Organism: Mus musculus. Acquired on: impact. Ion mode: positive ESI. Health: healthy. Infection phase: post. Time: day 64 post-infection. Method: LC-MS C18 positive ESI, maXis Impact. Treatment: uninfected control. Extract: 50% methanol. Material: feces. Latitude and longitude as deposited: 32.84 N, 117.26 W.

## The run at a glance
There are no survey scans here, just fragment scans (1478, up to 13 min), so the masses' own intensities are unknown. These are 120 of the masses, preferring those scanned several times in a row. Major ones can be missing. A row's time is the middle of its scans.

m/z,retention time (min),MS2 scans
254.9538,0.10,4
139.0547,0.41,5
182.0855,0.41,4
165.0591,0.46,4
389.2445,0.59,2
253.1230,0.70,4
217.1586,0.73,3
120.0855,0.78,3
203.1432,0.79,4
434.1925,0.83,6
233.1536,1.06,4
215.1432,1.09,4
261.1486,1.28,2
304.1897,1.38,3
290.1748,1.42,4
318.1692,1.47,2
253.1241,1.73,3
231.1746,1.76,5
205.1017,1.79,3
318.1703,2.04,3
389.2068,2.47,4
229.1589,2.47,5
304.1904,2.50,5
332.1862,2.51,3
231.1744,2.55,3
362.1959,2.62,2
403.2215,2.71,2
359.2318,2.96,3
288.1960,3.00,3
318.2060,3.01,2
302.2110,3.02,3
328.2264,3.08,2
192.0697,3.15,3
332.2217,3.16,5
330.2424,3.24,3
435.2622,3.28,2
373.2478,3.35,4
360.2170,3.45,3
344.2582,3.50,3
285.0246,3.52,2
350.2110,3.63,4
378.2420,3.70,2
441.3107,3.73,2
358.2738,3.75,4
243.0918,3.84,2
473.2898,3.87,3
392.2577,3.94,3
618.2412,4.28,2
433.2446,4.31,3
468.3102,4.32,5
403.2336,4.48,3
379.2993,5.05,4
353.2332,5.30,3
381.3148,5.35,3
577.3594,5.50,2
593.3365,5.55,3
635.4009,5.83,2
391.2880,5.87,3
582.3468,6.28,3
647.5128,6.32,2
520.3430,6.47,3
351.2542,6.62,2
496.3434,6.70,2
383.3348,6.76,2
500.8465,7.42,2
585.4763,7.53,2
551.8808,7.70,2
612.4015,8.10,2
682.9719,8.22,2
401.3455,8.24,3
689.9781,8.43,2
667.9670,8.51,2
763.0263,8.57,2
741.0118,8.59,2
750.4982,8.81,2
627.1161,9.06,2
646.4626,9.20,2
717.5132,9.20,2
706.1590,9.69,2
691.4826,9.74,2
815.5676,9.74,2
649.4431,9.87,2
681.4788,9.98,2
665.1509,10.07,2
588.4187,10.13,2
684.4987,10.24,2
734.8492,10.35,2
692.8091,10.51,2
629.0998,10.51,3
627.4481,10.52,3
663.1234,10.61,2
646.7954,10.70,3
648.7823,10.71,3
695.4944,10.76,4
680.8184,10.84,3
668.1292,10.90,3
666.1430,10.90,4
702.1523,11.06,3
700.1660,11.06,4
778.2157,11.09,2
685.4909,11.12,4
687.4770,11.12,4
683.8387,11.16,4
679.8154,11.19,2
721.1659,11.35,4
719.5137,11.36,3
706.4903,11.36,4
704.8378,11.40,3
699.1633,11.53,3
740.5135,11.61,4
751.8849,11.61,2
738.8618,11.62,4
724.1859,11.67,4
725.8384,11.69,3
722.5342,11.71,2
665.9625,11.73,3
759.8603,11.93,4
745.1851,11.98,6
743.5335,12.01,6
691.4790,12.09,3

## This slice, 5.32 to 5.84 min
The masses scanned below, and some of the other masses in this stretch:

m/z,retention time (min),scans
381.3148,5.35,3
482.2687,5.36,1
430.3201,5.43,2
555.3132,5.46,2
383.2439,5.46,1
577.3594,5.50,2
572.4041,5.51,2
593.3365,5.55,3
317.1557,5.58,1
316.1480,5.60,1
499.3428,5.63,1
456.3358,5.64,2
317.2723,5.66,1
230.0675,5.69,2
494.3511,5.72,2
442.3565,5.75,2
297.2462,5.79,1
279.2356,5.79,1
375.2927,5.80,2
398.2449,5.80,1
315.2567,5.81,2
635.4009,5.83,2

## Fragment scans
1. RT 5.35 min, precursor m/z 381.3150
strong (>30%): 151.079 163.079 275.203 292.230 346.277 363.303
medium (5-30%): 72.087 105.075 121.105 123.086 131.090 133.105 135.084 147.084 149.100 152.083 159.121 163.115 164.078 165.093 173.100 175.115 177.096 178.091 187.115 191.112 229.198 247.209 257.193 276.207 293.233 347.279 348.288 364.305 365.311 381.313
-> Tentative composition C22H41N2O3+. This scan alone may not settle the call. Much of the strong signal is not assigned to this ion.

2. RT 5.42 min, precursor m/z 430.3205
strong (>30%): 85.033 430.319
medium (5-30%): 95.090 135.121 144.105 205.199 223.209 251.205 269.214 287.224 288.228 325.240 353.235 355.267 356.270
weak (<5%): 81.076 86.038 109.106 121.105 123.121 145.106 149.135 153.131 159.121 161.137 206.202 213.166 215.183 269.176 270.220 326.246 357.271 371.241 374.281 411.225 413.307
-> Tentative composition C23H44NO6+. This scan alone may not settle the call.

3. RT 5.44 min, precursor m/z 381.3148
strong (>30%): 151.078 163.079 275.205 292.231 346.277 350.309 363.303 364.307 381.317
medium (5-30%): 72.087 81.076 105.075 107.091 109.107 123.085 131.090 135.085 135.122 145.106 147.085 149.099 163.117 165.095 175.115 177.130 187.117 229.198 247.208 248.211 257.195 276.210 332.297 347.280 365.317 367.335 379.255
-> Tentative composition C22H41N2O3+. This scan alone may not settle the call.

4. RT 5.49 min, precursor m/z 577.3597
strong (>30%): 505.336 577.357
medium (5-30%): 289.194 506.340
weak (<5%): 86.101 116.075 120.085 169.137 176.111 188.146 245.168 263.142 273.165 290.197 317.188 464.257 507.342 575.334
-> C27H54NaO11+; most likely C27H54O11 as [M+Na]+. No structure assigned. Likely class: Organooxygen compounds. Another ion of the same compound would help confirm this.

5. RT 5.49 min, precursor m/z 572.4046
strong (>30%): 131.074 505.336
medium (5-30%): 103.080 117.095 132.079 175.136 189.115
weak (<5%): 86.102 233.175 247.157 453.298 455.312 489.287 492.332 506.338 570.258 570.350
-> Comes out with scan 4, and the two masses fit one molecule, C27H54O11, as [M+Na]+ there and [M+NH4]+ here. The ion is then C27H58NO11+.
Peaks:
- 505.336: C26H49O9+

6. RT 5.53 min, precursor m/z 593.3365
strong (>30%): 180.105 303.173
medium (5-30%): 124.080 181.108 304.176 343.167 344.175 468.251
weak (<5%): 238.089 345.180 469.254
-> Comes out with scan 4, and together they fit one molecule, C27H54O11, as [M+Na]+ there and [M+K]+ here. Without that clue: Ion formula C33H45N4O6+; adduct and structure open.

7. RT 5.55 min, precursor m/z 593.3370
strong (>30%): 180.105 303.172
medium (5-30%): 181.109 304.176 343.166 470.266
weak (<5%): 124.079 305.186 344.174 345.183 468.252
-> Elutes with scan 4, and the two masses fit one molecule, C27H54O11, as [M+Na]+ there and [M+K]+ here. Going by this scan only: Ion formula C33H45N4O6+; adduct and structure open.

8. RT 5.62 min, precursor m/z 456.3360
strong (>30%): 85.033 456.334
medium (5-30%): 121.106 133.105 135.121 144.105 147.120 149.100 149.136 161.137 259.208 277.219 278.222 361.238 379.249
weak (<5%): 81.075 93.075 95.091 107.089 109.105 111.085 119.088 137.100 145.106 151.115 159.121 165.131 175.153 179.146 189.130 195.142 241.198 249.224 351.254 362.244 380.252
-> Tentative composition C25H46NO6+.

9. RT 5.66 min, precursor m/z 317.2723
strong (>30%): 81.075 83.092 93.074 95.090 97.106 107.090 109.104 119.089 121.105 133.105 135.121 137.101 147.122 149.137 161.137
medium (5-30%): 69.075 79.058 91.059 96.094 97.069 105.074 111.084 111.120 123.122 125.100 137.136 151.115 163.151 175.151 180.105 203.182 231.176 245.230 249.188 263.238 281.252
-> C18H37O4+; most likely C18H36O4 as [M+H]+. No structure assigned. Much of the strong signal is not assigned to this ion.

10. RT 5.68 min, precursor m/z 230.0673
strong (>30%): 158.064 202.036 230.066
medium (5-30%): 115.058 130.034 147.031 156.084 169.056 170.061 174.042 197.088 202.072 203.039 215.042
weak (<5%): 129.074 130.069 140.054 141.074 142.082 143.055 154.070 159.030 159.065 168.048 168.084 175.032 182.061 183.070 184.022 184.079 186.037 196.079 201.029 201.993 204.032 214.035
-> Losses from the precursor: C2H4 to 202.036. Ranked ion formulas (unconfirmed): C10H16NOS2+ 0.61. If right, neutral C10H15NOS2, [M+H]+. Under C10H16NOS2+: assigned product ions: 202.072 C9H16NS2+, 202.036 C8H12NOS2+, 184.079 C9H14NOS+, 174.042 C7H12NS2+, 168.084 C9H14NS+, 159.030 C7H11S2+, 158.064 C7H12NOS+, 156.084 C8H14NS+, 147.031 C6H11S2+, 130.034 C5H8NOS+, 129.074 C7H13S+, 115.058 C6H11S+. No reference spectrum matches.

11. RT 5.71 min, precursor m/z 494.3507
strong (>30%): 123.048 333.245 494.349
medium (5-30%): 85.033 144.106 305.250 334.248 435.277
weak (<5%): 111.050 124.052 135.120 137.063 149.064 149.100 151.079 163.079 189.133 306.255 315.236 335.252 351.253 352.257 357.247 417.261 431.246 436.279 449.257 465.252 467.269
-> Tentative composition C28H48NO6+. This scan alone may not settle the call.

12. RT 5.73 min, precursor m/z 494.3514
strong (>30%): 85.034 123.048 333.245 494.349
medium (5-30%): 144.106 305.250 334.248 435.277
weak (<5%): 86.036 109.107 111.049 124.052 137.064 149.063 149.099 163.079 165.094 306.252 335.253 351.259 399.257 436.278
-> Tentative composition C28H48NO6+. This scan alone may not settle the call.

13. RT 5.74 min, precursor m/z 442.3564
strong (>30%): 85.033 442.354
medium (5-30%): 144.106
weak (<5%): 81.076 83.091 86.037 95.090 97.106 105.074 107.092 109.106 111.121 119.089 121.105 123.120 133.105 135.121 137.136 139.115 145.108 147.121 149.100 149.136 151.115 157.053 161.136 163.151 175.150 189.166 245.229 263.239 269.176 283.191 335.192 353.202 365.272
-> Tentative composition C25H48NO5+.

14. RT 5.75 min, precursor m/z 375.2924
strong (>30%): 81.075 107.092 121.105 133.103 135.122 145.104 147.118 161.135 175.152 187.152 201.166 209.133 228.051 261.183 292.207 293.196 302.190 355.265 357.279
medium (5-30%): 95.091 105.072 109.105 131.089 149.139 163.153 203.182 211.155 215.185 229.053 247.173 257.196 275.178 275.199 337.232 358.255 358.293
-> Ion formula C24H39O3+; adduct and structure open. Much of the strong signal is not assigned to this ion.

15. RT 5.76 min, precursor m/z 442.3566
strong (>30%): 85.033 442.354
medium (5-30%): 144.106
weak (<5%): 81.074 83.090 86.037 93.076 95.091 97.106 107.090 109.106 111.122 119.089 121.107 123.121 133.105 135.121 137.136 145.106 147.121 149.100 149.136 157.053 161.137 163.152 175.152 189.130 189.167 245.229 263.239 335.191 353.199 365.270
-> Tentative composition C25H48NO5+.

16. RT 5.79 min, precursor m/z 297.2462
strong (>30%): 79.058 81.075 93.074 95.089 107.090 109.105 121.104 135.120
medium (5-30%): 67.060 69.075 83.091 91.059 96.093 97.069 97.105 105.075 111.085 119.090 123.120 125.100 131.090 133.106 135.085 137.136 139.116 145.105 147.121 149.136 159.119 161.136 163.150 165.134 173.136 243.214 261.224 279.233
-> Tentative composition C18H33O3+. Much of the strong signal is not assigned to this ion.

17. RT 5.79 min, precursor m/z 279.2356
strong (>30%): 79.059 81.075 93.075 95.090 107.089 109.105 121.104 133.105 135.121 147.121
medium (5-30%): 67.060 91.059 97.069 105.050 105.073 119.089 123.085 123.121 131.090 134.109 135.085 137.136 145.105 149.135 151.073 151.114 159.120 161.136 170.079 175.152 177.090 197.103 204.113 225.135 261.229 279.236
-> Ion formula C18H31O2+; adduct and structure open. Much of the strong signal is not assigned to this ion.

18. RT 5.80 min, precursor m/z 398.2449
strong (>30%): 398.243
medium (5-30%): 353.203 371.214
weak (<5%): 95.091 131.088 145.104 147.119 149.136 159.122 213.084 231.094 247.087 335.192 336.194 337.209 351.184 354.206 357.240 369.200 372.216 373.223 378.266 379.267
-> Tentative composition C21H33N3NaO3+. Another ion of the same compound would help confirm this.

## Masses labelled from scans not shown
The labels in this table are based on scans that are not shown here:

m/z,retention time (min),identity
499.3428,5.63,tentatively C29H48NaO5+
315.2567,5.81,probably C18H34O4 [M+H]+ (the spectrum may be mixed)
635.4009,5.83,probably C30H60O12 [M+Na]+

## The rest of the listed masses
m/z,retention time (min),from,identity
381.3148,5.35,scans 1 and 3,tentatively C22H41N2O3+ (the spectrum may be mixed)
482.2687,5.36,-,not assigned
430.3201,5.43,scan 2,tentatively C23H44NO6+
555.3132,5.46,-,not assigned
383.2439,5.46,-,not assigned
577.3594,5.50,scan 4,probably C27H54O11 [M+Na]+
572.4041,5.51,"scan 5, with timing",probably [M+NH4]+ of the molecule that gives 577.3594 (C27H54O11)
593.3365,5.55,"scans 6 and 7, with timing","probably C33H45N4O6+, though it may just be [M+K]+ of the molecule that gives 577.3594 (C27H54O11)"
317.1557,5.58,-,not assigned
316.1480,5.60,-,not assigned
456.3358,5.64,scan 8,tentatively C25H46NO6+
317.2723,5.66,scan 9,probably C18H36O4 [M+H]+ (the spectrum may be mixed)
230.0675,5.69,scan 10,not assigned
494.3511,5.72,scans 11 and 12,tentatively C28H48NO6+
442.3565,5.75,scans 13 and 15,tentatively C25H48NO5+
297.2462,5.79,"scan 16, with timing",probably [M+H-H2O]+ of the molecule that gives 315.2567 (C18H34O4)
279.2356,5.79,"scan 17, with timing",probably [M+H-2H2O]+ of the molecule that gives 315.2567 (C18H34O4)
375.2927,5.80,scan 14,probably C24H39O3+ (the spectrum may be mixed)
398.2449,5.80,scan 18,tentatively C21H33N3NaO3+

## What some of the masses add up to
- At 5.50 min, 2 masses probably come from one molecule, C27H54O11: 577.3594 [M+Na]+ and 572.4041 [M+NH4]+.
- At 5.81 min, 3 masses probably come from one molecule, C18H34O4: 315.2567 [M+H]+, 297.2462 [M+H-H2O]+ and 279.2356 [M+H-2H2O]+.